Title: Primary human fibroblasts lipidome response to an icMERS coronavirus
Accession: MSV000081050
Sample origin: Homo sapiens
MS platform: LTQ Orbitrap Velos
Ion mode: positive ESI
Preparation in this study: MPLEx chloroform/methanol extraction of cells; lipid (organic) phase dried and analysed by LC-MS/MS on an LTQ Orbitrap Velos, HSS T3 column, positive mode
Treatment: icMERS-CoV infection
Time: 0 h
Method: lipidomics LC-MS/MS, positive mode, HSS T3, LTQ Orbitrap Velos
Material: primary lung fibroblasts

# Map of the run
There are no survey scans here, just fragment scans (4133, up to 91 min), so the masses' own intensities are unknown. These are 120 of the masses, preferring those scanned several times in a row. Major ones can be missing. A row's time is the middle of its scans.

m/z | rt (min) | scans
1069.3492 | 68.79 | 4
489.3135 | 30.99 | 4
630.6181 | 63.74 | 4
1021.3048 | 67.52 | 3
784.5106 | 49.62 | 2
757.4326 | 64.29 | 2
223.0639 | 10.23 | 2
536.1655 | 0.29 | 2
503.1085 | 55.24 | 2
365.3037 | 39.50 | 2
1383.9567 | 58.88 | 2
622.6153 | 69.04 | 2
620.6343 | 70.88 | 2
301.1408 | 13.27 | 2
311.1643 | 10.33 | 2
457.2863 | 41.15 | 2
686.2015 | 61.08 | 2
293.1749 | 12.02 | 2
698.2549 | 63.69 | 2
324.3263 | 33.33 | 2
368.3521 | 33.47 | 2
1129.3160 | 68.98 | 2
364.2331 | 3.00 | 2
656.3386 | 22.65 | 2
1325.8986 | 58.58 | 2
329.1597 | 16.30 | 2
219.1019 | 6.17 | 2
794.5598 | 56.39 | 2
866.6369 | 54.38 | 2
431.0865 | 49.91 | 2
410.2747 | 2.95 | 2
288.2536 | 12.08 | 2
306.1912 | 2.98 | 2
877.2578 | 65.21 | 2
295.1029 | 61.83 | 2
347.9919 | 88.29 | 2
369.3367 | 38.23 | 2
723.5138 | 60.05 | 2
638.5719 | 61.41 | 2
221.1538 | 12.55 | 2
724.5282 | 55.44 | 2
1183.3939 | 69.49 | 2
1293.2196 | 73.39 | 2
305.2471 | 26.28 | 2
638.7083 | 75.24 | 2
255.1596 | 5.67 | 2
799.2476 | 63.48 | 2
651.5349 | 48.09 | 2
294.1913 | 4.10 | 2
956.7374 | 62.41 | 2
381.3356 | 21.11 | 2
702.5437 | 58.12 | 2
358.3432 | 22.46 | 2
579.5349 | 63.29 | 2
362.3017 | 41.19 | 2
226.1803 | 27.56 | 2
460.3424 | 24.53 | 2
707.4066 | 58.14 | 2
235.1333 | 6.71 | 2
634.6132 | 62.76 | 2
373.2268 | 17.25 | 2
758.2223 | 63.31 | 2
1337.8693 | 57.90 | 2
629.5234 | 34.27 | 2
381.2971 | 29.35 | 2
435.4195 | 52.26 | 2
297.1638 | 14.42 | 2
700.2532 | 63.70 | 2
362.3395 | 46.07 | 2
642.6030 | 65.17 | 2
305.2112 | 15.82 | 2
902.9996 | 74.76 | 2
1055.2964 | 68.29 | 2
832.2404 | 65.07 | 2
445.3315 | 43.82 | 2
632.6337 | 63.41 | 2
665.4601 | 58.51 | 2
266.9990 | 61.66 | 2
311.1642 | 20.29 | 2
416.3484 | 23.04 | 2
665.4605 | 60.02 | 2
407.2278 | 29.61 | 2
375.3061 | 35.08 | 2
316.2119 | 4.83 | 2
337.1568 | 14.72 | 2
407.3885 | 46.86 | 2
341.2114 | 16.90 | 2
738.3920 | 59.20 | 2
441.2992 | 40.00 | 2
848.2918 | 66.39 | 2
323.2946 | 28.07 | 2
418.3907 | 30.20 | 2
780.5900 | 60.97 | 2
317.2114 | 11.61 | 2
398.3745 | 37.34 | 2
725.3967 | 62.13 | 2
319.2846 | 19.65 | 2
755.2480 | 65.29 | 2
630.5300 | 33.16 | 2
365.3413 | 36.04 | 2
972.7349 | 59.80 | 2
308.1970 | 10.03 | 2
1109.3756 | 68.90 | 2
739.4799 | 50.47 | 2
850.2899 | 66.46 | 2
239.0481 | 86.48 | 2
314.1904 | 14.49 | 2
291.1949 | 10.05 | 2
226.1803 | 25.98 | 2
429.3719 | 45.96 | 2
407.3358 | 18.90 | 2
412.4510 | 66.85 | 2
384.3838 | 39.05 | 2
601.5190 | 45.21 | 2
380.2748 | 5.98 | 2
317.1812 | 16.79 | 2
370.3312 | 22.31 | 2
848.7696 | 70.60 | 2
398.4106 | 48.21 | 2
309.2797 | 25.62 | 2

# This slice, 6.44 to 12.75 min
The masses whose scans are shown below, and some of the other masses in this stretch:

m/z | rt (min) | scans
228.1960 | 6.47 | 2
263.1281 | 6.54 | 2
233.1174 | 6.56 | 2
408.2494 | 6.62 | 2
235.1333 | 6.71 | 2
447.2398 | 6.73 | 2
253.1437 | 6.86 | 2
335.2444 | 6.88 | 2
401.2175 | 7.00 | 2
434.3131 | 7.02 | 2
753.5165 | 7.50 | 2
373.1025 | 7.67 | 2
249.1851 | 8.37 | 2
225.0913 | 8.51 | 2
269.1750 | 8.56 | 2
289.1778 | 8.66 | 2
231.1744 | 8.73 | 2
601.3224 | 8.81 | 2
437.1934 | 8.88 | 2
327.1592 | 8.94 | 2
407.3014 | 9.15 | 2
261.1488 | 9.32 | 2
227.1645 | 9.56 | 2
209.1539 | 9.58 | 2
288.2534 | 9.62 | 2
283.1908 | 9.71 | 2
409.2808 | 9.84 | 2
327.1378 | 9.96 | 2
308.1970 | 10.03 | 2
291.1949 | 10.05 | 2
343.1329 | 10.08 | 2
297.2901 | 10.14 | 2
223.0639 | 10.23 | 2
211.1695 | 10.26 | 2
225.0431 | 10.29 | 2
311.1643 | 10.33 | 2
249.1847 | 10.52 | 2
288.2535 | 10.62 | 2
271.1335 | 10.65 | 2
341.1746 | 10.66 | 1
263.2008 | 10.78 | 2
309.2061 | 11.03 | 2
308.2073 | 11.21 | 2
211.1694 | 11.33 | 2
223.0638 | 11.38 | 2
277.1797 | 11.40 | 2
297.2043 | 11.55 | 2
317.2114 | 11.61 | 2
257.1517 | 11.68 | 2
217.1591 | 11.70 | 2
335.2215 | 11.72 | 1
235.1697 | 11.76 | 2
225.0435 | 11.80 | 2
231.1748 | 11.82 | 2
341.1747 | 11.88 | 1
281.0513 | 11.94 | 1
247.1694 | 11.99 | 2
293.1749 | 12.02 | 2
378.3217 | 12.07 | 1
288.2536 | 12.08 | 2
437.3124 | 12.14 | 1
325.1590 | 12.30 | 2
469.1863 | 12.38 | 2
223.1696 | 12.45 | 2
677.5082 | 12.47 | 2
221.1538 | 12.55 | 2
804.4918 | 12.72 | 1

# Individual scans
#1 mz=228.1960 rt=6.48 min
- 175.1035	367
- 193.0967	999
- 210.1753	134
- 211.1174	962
Composition C13H26NO2+; not identified further. Some main peaks are unassigned, so the spectrum may be mixed.

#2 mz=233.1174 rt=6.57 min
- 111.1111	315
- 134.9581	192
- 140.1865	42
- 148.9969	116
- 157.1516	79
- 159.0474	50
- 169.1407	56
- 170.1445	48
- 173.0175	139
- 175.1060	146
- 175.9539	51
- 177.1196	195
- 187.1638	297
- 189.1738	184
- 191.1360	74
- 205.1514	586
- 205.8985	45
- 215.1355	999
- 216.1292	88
Composition C14H17O3+; not identified further. This scan alone may not settle the call. Some main peaks are unassigned, so the spectrum may be mixed.

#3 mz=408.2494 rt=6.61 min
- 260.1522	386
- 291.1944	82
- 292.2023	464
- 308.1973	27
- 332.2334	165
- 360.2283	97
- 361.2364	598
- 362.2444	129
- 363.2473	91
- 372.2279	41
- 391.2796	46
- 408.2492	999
Neutral losses: CH2O2 to 362.2444. Ranked ion formulas (unconfirmed): C21H34N3O5+, score 0.86. If right, neutral C21H33N3O5, [M+H]+. Assuming C21H34N3O5+: fragments: 372.2279 C21H30N3O3+, 362.2444 C20H32N3O3+, 360.2283 C20H30N3O3+, 332.2334 C19H30N3O2+, 308.1973 C16H26N3O3+, 292.2023 C16H26N3O2+. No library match.

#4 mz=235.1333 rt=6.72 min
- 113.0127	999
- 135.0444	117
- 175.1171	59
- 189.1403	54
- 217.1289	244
Tentative composition C14H19O3+. This scan alone may not settle the call. Some main peaks are unassigned, so the spectrum may be mixed.

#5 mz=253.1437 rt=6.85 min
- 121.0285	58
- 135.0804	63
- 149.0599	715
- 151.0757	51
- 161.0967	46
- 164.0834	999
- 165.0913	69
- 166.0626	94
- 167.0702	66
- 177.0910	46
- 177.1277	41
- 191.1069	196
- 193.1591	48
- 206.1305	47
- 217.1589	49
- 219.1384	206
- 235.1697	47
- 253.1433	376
C14H21O4+; most likely C14H20O4 as [M+H]+. No structure assigned.
Peak assignments:
- 121.0285: C7H5O2+ (C7H16O2 lost)
- 135.0804: C9H11O+ (C5H10O3 lost)
- 149.0599: C9H9O2+ (C5H12O2 lost)
- 151.0757: C9H11O2+ (C5H10O2 lost)
- 161.0967: C11H13O+ (C3H8O3 lost)
- 164.0834: C10H12O2+•
- 165.0913: C10H13O2+ (C4H8O2 lost)
- 167.0702: C9H11O3+ (C5H10O lost)
- 177.0910: C11H13O2+ (C3H8O2 lost)
- 177.1277: C12H17O+ (C2H4O3 lost)
- 191.1069: C12H15O2+ (C2H6O2 lost)
- 253.1433: C14H21O4+ precursor

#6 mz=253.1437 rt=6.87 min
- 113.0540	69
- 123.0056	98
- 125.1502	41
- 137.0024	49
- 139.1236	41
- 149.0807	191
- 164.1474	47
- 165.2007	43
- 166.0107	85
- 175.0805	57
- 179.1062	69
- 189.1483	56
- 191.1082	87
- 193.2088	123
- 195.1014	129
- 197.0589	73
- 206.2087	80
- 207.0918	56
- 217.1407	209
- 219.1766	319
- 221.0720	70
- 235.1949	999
Composition C14H21O4+; not identified further. This scan alone may not settle the call. Some main peaks are unassigned, so the spectrum may be mixed.

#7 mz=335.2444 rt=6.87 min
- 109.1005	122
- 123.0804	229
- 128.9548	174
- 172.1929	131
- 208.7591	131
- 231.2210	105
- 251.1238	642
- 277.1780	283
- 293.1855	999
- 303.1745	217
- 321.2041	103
Tentative composition C18H31N4O2+. This ion alone may not settle the call.

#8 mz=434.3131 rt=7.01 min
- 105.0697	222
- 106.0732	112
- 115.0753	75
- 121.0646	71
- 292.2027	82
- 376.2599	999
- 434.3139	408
Fragments with one fitting formula: 115.0753 C6H11O2+, 105.0697 C8H9+. No formula scored well. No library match.

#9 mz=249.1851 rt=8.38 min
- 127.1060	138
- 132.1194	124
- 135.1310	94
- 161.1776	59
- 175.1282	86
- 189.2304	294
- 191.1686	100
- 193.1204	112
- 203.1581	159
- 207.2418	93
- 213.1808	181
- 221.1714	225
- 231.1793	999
Composition C16H25O2+; not identified further. This scan alone may not settle the call. Some main peaks are unassigned, so the spectrum may be mixed.

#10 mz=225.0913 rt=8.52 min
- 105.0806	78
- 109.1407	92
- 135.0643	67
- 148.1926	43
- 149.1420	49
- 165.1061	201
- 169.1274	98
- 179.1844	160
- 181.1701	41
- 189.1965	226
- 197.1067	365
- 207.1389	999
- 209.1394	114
Composition C15H13O2+; not identified further. This scan alone may not settle the call. Some main peaks are unassigned, so the spectrum may be mixed.

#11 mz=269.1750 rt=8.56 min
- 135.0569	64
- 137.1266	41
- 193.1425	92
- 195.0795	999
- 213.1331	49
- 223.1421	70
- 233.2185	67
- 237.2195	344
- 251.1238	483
Composition C15H25O4+; not identified further. This scan alone may not settle the call. Some main peaks are unassigned, so the spectrum may be mixed.

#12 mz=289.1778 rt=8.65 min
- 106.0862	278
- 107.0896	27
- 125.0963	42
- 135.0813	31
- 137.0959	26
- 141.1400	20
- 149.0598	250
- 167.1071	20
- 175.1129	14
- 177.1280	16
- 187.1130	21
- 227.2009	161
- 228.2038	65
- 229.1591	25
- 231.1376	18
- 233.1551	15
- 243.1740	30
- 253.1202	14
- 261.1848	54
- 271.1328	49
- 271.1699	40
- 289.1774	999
Fragments with one fitting formula: 135.0813 C9H11O+, 125.0963 C8H13O+. No formula scored well. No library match.

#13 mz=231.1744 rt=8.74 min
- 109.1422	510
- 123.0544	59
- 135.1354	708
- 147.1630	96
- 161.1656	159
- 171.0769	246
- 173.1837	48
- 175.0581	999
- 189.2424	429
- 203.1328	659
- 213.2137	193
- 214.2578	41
Composition C16H23O+; not identified further. This scan alone may not settle the call. Some main peaks are unassigned, so the spectrum may be mixed.

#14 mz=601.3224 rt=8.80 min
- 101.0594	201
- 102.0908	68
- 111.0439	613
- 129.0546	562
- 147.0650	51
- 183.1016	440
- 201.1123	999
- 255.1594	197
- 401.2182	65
Likely (AA-BD)3 cyclic, O=C1CCCCC(=O)OCCCCOC(=O)CCCCC(=O)OCCCCOC(=O)CCCCC(=O)OCCCCO1 (C30H48O12, [M+H]+). Class: Carboxylic acids and derivatives.
Candidates for C30H48O12 [M+H]+, with the chance of each:
- (AA-BD)3 cyclic, O=C1CCCCC(=O)OCCCCOC(=O)CCCCC(=O)OCCCCOC(=O)CCCCC(=O)OCCCCO1, p=0.81
- not listed, p=0.19
Peak assignments:
- 101.0594: C5H9O2+
- 111.0439: C6H7O2+
- 129.0546: C6H9O3+
- 147.0650: C6H11O4+
- 183.1016: C10H15O3+
- 201.1123: C10H17O4+
- 255.1594: C14H23O4+
- 401.2182: C20H33O8+

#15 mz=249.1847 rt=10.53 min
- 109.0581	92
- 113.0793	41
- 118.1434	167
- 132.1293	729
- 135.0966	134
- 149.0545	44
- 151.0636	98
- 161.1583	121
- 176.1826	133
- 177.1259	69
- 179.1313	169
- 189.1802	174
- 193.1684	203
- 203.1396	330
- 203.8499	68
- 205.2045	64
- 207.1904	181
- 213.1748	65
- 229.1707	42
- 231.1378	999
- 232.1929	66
Composition C16H25O2+; not identified further. This scan alone may not settle the call. Some main peaks are unassigned, so the spectrum may be mixed.

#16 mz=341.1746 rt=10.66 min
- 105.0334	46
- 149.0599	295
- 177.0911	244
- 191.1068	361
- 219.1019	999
Composition C21H25O4+; not identified further. Class: Organooxygen compounds.
Peak assignments:
- 105.0334: C7H5O+
- 149.0599: C9H9O2+ (C12H16O2 lost)
- 177.0911: C11H13O2+ (C10H12O2 lost)
- 191.1068: C12H15O2+ (C9H10O2 lost)
- 219.1019: C13H15O3+ (C8H10O lost)

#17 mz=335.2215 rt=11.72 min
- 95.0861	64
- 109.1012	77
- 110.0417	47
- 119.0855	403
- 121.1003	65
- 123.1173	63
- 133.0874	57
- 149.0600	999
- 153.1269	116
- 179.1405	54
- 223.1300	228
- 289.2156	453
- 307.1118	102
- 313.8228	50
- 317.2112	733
C20H31O4+; most likely C20H30O4 as [M+H]+. No structure assigned.
Peak assignments:
- 95.0861: C7H11+
- 109.1012: C8H13+
- 119.0855: C9H11+
- 121.1003: C9H13+
- 123.1173: C9H15+
- 149.0600: C9H9O2+ (C11H22O2 lost)
- 153.1269: C10H17O+ (C10H14O3 lost)
- 289.2156: C19H29O2+ (CH2O2 lost)
- 317.2112: C20H29O3+ (H2O lost)

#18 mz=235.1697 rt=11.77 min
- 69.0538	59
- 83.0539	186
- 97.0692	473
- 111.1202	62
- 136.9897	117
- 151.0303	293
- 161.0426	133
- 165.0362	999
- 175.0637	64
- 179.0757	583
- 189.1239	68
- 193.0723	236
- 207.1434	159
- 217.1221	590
Composition C15H23O2+; not identified further. This scan alone may not settle the call. Some main peaks are unassigned, so the spectrum may be mixed.

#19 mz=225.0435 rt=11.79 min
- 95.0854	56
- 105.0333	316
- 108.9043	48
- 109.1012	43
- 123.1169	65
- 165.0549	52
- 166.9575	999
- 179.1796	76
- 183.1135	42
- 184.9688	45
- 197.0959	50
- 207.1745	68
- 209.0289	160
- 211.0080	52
No formula scored well. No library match.

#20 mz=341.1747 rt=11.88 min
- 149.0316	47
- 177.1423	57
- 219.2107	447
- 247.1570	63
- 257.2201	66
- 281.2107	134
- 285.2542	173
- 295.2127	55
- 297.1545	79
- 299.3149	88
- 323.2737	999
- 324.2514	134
Composition C21H25O4+; not identified further. This scan alone may not settle the call. Some main peaks are unassigned, so the spectrum may be mixed.

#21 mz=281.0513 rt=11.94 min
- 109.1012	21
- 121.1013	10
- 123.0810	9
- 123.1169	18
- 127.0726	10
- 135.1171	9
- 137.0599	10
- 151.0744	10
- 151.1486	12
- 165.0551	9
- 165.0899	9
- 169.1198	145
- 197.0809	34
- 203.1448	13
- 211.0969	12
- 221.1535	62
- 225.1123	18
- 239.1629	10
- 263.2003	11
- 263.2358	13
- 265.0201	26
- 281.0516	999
No formula scored well. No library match.

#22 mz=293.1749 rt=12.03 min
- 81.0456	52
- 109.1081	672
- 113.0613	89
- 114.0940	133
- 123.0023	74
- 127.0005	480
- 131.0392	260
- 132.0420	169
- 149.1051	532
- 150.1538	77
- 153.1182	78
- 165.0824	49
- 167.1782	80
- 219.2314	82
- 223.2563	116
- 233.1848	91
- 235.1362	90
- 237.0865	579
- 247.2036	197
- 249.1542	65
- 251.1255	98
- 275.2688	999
Composition C17H25O4+; not identified further. This scan alone may not settle the call. Some main peaks are unassigned, so the spectrum may be mixed.

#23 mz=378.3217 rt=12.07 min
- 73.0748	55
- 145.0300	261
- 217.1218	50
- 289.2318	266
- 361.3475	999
Tentative composition C20H44NO5+. This scan alone may not settle the call. Some main peaks are unassigned, so the spectrum may be mixed.

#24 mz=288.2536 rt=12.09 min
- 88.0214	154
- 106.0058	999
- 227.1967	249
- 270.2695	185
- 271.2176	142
Tentative composition C16H34NO3+.

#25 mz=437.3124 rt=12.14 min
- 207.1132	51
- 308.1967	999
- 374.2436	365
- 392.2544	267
Neutral losses: C2H7N to 392.2544. Ranked ion formulas (unconfirmed): C23H41N4O4+, score 0.66. If right, neutral C23H40N4O4, [M+H]+. Assuming C23H41N4O4+: assigned ions: 392.2544 C21H34N3O4+, 374.2436 C21H32N3O3+, 308.1967 C16H26N3O3+, 207.1132 C11H15N2O2+. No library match.

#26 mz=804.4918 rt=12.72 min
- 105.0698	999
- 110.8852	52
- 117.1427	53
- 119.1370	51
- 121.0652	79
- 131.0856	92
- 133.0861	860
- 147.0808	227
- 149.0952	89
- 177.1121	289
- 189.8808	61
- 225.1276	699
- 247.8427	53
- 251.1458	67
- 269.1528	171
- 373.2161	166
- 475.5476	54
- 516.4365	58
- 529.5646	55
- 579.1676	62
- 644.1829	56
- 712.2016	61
Fragments with one fitting formula: 133.0861 C6H13O3+, 131.0856 C10H11+, 121.0652 C8H9O+, 105.0698 C8H9+. No formula scored well. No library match.

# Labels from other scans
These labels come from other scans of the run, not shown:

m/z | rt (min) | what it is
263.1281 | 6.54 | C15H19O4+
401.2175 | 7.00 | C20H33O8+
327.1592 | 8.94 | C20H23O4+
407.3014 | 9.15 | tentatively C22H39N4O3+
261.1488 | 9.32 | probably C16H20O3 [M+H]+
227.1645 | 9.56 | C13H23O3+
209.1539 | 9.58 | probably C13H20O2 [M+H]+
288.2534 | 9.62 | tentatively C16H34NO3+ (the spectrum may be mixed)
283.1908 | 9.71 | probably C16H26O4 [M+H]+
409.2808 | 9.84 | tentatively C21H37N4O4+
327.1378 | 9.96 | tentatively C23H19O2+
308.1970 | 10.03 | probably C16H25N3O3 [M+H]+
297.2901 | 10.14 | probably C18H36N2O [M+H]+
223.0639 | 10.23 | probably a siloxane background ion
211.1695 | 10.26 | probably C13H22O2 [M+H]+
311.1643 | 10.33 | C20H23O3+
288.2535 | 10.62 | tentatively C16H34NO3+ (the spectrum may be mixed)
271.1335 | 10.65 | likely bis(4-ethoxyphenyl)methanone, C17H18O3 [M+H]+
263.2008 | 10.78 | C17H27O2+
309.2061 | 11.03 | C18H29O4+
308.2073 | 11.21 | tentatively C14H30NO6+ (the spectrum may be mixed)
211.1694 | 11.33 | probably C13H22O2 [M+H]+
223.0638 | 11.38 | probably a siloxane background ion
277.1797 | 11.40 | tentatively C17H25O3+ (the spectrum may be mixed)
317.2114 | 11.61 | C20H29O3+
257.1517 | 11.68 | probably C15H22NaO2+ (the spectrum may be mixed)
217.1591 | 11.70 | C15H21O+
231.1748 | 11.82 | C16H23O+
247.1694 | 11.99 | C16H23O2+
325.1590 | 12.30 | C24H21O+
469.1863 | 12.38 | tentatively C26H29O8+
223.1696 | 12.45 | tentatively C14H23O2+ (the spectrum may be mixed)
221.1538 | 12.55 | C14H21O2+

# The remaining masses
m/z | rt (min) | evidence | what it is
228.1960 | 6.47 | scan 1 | probably C13H26NO2+ (the spectrum may be mixed)
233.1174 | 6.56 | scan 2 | probably C14H17O3+ (the spectrum may be mixed)
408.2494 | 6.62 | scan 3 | unlabelled
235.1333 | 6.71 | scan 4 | tentatively C14H19O3+ (the spectrum may be mixed)
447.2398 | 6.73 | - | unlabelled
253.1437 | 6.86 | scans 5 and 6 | probably C14H20O4 [M+H]+
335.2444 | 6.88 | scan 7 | tentatively C18H31N4O2+
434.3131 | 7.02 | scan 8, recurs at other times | unlabelled (perhaps background, or a peak's tail)
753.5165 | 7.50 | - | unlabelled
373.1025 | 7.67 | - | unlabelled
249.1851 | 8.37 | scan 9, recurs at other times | probably C16H25O2+ (the spectrum may be mixed) (perhaps background, or a peak's tail)
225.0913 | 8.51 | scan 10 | probably C15H13O2+ (the spectrum may be mixed)
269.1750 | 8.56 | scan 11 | probably C15H25O4+ (the spectrum may be mixed)
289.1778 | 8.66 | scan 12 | unlabelled
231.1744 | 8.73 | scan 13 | probably C16H23O+ (the spectrum may be mixed)
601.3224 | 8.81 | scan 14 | likely (AA-BD)3 cyclic, C30H48O12 [M+H]+, usually a lab contaminant
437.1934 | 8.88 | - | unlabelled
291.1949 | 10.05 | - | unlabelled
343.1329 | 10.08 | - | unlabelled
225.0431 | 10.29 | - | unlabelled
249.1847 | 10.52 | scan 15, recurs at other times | probably C16H25O2+ (the spectrum may be mixed) (perhaps background, or a peak's tail)
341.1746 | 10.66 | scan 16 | C21H25O4+
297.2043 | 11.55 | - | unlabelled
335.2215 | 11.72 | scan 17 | probably C20H30O4 [M+H]+
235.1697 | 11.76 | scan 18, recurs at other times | probably C15H23O2+ (the spectrum may be mixed) (perhaps background, or a peak's tail)
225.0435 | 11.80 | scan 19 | unlabelled
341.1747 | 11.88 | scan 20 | probably C21H25O4+ (the spectrum may be mixed)
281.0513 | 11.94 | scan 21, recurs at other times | unlabelled (perhaps background, or a peak's tail)
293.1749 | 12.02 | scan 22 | probably C17H25O4+ (the spectrum may be mixed)
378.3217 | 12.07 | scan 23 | tentatively C20H44NO5+ (the spectrum may be mixed)
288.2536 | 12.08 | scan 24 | tentatively C16H34NO3+
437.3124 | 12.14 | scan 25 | unlabelled
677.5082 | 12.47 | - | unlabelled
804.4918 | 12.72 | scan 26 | unlabelled